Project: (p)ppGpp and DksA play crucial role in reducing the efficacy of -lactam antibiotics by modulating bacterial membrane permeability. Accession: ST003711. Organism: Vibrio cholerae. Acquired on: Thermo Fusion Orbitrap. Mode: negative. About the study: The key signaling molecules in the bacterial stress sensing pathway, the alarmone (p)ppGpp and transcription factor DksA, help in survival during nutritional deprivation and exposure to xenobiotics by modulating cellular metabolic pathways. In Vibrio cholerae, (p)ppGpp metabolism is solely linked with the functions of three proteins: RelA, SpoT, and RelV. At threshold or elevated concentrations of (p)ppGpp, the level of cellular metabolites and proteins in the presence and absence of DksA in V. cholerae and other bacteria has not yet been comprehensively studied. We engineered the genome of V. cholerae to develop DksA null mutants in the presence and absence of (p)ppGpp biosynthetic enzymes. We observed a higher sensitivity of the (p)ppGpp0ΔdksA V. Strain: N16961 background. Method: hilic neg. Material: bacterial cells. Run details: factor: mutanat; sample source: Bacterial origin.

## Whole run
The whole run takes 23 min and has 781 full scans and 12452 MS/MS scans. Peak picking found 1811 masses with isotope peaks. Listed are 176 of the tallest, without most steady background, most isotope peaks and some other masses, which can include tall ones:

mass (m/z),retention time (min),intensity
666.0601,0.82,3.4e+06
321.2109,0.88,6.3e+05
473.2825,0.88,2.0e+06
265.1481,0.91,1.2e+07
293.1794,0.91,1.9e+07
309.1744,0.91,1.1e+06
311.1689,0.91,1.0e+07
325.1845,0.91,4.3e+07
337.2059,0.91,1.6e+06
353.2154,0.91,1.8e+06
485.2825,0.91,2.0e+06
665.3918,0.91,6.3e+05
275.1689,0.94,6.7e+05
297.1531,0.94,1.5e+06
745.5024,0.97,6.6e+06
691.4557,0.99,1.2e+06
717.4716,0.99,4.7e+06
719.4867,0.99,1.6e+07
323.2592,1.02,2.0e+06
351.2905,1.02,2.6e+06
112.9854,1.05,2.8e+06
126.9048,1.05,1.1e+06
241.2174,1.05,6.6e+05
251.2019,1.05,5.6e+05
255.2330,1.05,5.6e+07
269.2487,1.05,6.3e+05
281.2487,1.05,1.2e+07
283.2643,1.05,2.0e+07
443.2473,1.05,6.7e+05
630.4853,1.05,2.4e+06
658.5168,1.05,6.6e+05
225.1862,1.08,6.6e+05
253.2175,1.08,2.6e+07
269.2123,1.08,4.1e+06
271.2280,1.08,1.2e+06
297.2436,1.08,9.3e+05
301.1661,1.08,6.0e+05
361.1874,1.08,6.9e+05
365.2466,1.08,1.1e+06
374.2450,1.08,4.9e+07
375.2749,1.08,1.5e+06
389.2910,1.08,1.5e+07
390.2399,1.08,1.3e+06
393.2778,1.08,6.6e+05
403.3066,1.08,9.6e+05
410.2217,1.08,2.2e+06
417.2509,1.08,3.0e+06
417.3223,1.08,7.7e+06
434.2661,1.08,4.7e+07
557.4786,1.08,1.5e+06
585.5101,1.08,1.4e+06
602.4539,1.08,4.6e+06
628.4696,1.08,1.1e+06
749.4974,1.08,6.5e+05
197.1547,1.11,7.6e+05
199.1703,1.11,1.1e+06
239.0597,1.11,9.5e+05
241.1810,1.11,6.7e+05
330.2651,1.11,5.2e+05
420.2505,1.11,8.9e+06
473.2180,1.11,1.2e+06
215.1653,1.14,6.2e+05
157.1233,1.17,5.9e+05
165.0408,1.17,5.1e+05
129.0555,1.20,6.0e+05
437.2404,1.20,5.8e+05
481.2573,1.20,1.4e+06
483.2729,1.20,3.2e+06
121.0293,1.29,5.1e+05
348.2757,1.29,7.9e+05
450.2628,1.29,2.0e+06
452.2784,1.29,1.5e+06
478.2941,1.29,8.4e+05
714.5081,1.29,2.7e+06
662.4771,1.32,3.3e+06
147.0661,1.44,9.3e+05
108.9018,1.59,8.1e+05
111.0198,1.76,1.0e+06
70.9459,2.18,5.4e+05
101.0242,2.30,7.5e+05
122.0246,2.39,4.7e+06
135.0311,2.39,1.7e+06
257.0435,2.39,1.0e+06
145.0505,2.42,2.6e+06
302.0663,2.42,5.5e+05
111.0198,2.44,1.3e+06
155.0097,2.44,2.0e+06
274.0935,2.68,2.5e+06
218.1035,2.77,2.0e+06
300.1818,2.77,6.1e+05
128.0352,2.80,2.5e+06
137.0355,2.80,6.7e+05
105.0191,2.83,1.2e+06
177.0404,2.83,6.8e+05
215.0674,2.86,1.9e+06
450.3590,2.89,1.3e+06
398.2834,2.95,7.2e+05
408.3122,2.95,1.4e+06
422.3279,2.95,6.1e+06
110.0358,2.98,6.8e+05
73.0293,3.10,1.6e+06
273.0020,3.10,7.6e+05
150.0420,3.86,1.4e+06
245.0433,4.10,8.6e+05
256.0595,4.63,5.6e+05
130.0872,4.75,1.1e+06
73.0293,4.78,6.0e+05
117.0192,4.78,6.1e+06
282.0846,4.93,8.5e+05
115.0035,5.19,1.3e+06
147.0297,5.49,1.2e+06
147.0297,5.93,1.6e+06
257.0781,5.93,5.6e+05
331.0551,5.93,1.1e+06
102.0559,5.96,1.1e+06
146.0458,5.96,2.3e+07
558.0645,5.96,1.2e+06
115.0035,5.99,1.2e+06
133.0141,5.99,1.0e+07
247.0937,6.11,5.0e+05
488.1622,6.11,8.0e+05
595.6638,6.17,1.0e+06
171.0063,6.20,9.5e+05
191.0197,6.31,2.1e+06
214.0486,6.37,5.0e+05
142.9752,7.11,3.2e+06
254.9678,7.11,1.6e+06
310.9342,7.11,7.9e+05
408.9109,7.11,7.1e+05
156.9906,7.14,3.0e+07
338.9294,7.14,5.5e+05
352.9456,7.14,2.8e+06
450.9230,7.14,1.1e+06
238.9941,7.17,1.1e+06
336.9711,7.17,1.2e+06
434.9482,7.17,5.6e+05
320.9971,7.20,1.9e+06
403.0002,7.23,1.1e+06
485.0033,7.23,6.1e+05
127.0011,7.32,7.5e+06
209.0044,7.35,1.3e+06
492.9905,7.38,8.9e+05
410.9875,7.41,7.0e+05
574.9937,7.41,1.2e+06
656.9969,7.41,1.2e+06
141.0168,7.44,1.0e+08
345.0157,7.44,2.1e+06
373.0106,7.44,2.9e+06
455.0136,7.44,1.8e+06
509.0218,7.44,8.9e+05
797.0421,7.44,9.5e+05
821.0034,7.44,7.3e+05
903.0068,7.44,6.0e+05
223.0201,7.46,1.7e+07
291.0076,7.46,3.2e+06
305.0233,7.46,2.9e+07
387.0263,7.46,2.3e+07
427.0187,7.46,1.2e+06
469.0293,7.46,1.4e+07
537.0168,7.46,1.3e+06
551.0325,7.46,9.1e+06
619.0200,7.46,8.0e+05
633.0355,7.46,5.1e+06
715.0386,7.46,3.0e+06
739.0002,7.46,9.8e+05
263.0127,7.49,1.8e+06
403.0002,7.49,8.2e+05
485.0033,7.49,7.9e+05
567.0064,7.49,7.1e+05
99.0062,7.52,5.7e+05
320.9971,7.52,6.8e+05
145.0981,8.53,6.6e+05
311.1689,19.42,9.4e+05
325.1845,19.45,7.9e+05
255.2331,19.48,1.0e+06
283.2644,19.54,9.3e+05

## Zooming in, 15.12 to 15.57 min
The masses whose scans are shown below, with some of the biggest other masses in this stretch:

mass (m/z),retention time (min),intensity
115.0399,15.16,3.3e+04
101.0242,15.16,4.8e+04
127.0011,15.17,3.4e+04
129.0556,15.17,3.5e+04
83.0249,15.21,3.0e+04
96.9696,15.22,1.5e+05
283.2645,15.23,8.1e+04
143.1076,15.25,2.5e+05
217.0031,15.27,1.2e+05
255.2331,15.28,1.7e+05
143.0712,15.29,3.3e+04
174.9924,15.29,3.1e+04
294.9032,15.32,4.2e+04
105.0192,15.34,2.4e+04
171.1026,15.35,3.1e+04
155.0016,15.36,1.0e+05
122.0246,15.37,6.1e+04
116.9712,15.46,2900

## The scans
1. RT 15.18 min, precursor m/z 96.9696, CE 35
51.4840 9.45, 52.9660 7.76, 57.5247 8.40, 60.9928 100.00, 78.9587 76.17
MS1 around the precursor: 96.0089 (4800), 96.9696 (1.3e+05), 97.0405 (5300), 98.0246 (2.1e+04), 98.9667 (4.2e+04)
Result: Mass differences fit H2O to 78.9587, HCl to 60.9928. CH2ClO3-; most likely CH3ClO3 as [M-H]-. No structure assigned. A better scan would help confirm this. Confidence 0.81.
Structure candidates, most likely first:
0.28 chloromethanetriol, OC(O)(O)Cl as [M-H]-
0.05 Carbonic acid, O=C(O)O as [M+Cl]-
0.67 not listed

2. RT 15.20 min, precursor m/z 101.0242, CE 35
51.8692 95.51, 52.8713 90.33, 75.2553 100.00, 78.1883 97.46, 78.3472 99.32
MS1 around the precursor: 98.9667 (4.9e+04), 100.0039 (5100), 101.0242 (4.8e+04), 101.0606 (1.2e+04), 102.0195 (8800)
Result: Ion formula probably C4H5O3-. A better scan would help confirm this. Some main peaks are unassigned, so the spectrum may be mixed.

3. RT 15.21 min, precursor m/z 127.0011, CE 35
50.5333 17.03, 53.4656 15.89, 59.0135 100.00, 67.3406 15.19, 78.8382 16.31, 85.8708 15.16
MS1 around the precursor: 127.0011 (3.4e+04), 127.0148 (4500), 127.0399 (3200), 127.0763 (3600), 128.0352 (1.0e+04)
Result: Ion formula probably C3H4NaO4-. This ion alone may not settle the call. Confidence 0.72.

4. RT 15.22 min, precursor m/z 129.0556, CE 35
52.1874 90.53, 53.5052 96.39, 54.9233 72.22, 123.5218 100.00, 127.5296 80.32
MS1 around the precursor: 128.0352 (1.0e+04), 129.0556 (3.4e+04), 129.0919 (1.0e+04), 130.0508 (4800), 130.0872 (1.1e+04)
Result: The ion is C6H9O3-. A better scan would help confirm this. Some main peaks are unassigned, so the spectrum may be mixed.

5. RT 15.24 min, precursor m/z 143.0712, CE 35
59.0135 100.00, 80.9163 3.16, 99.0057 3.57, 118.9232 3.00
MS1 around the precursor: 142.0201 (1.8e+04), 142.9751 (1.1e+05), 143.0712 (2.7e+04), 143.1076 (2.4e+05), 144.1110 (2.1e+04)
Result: C7H11O3-; most likely C7H12O3 as [M-H]-. No structure assigned. Confidence 0.70. The spectrum may be mixed.

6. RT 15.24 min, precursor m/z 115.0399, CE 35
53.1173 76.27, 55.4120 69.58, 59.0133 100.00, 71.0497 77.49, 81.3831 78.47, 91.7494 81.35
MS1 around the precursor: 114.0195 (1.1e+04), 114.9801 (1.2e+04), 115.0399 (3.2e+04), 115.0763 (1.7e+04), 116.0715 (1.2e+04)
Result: Mass differences fit CO2 to 71.0497. Fragments: 71.0497 C4H7O-, 59.0133 C2H3O2-. C5H7O3-; most likely C5H8O3 as [M-H]-. No structure assigned. Some main peaks are unassigned, so the spectrum may be mixed. The spectrum may be mixed.

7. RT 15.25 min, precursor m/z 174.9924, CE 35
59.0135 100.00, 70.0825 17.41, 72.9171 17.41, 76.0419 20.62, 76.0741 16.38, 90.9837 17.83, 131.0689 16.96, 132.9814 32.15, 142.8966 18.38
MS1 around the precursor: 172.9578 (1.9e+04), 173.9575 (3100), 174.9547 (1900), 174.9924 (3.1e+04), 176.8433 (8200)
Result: Mass differences fit C2H2O to 132.9814.

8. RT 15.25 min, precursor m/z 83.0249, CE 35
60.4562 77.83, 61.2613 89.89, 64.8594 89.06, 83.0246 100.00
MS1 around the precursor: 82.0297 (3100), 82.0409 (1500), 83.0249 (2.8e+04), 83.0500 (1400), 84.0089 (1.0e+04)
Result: Ion formula probably C3H3N2O-. A better scan would help confirm this. Some main peaks are unassigned, so the spectrum may be mixed.

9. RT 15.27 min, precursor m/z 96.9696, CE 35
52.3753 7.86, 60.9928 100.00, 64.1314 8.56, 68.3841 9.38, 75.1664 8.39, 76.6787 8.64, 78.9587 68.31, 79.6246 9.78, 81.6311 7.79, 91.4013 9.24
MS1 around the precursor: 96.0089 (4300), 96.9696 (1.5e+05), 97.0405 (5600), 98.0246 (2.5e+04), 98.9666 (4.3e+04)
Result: Mass differences fit H2O to 78.9587, HCl to 60.9928. CH2ClO3-; most likely CH3ClO3 as [M-H]-. No structure assigned. A better scan would help confirm this. Confidence 0.78.
Structure candidates, most likely first:
0.28 chloromethanetriol, OC(O)(O)Cl as [M-H]-
0.08 Carbonic acid, O=C(O)O as [M+Cl]-
0.64 not listed

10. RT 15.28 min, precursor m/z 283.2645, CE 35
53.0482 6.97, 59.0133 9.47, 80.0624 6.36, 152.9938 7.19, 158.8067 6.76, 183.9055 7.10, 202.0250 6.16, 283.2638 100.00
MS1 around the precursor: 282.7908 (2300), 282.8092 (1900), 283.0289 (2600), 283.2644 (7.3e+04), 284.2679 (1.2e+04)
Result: Ion formula probably C18H35O2-.

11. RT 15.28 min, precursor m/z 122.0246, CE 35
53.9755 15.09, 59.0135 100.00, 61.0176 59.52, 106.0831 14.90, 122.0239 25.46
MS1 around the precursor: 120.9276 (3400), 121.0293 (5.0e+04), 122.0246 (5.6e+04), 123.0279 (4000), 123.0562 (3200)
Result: Ion formula probably C6H4NO2-. A better scan would help confirm this.

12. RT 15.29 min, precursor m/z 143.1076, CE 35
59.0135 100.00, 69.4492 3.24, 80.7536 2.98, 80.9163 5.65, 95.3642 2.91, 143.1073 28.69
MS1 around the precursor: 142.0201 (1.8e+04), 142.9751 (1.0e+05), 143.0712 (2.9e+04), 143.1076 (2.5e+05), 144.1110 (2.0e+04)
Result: C8H15O2-; most likely C8H16O2 as [M-H]-. No structure assigned. Confidence 0.85.
Structure candidates for C8H16O2 [M-H]-, most likely first:
0.27 octanoate, CCCCCCCC(=O)O
0.06 Hexyl acetate, CCCCCCOC(C)=O
0.67 not listed

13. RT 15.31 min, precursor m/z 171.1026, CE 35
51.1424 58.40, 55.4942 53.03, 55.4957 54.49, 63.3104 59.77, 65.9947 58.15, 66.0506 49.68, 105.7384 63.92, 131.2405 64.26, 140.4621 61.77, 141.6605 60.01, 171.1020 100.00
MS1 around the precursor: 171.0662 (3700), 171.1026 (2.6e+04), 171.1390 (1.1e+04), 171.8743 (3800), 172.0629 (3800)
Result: Ion formula probably C9H15O3-. A better scan would help confirm this. Some main peaks are unassigned, so the spectrum may be mixed.

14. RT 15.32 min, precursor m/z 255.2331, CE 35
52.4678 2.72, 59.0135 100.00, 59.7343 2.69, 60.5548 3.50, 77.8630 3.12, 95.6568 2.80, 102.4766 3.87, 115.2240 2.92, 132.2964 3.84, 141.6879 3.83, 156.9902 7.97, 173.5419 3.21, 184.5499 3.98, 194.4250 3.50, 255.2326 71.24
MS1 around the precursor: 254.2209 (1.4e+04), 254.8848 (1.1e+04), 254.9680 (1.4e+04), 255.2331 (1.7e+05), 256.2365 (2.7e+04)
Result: C16H31O2-; most likely C16H32O2 as [M-H]-. No structure assigned. Confidence 0.94. Likely class: Fatty Acyls.

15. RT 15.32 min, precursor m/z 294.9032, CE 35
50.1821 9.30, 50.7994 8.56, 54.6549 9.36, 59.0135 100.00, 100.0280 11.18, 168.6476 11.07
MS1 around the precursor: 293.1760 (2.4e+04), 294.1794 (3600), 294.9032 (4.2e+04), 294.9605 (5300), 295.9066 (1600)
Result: Reads as salt cluster ion (C4H6O8ClK2-). A better scan would help confirm this. Confidence 0.95.

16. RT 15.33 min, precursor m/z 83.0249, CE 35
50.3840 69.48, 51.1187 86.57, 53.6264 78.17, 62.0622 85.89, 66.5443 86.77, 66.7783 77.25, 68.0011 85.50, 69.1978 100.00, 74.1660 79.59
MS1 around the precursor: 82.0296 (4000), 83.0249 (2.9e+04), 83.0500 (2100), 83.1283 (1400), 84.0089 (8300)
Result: Ion formula probably C3H3N2O-. A better scan would help confirm this. Some main peaks are unassigned, so the spectrum may be mixed.

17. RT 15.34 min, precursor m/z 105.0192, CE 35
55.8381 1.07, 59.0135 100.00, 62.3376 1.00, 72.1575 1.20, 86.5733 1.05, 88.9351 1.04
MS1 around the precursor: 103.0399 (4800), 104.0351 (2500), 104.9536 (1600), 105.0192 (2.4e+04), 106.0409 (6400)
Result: Mass differences fit CH2O2 to 59.0135. Ion formula probably C3H5O4-. Confidence 0.85.

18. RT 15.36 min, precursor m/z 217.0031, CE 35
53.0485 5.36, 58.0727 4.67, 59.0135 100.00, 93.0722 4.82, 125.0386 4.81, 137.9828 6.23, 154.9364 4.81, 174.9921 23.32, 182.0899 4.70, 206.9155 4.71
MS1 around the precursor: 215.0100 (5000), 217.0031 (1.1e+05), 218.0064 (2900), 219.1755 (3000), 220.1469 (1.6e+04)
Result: Mass differences fit C2H2O to 174.9921. Ranked ion formulas (unconfirmed): C4H11O6P2-, score 0.11.

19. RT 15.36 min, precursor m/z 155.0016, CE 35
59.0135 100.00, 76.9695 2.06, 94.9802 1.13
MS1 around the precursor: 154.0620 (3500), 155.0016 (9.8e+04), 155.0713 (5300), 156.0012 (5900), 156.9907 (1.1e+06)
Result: Ion formula probably C3H7O5S-. This spectrum alone may not be enough to confirm it. Confidence 0.78.
Structure candidates for C3H8O5S [M-H]-, most likely first:
0.45 LLQ, O=S(=O)(O)CC(O)CO
0.03 2,2-dihydroxypropane-1-sulfonic acid, CC(O)(O)CS(=O)(=O)O
0.52 not listed

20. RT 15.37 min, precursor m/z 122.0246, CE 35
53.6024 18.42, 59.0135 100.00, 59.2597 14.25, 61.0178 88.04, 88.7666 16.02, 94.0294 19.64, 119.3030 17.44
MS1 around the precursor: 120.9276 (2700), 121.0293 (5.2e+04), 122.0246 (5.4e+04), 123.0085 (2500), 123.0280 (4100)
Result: Mass differences fit CO to 94.0294. C6H4NO2-; most likely C6H5NO2 as [M-H]-. No structure assigned.

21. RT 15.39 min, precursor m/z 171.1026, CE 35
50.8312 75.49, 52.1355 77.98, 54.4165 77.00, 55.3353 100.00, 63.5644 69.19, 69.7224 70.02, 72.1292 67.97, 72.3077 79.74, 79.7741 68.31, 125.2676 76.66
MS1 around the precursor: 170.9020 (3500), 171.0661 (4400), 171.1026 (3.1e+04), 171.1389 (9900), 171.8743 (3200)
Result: Ion formula probably C9H15O3-. A better scan would help confirm this. Some main peaks are unassigned, so the spectrum may be mixed.

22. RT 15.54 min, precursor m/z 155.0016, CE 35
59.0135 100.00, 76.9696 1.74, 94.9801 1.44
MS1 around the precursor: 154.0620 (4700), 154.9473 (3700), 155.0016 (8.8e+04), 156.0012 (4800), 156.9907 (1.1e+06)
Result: Ion formula probably C3H7O5S-. This spectrum alone may not be enough to confirm it. Confidence 0.78.
Structure candidates for C3H8O5S [M-H]-, most likely first:
0.45 LLQ, O=S(=O)(O)CC(O)CO
0.03 2,2-dihydroxypropane-1-sulfonic acid, CC(O)(O)CS(=O)(=O)O
0.52 not listed

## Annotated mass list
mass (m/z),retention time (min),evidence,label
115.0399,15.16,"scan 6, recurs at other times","probably C5H8O3 [M-H]- (the spectrum may be mixed) (perhaps background, or a peak's tail)"
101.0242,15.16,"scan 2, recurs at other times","tentatively C4H5O3- (the spectrum may be mixed) (perhaps background, or a peak's tail)"
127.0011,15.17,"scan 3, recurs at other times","tentatively C3H4NaO4- (perhaps background, or a peak's tail)"
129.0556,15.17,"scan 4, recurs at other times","probably C6H9O3- (the spectrum may be mixed) (perhaps background, or a peak's tail)"
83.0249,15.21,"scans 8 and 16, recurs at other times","tentatively C3H3N2O- (the spectrum may be mixed) (perhaps background, or a peak's tail)"
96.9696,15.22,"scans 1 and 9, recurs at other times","probably CH3ClO3 [M-H]- (perhaps background, or a peak's tail)"
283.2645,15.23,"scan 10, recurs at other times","tentatively C18H35O2- (perhaps background, or a peak's tail)"
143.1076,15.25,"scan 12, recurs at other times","probably C8H16O2 [M-H]- (perhaps background, or a peak's tail)"
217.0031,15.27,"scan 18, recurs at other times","unknown (perhaps background, or a peak's tail)"
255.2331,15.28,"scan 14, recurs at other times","probably C16H32O2 [M-H]- (perhaps background, or a peak's tail)"
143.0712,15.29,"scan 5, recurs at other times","probably C7H12O3 [M-H]- (the spectrum may be mixed) (perhaps background, or a peak's tail)"
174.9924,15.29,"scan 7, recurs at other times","unknown (perhaps background, or a peak's tail)"
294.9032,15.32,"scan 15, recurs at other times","probably a salt cluster ion (perhaps background, or a peak's tail)"
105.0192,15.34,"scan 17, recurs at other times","tentatively C3H5O4- (perhaps background, or a peak's tail)"
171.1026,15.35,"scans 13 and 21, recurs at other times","tentatively C9H15O3- (the spectrum may be mixed) (perhaps background, or a peak's tail)"
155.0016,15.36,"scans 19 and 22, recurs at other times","tentatively C3H7O5S- (perhaps background, or a peak's tail)"
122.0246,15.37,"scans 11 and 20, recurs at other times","probably C6H5NO2 [M-H]- (perhaps background, or a peak's tail)"
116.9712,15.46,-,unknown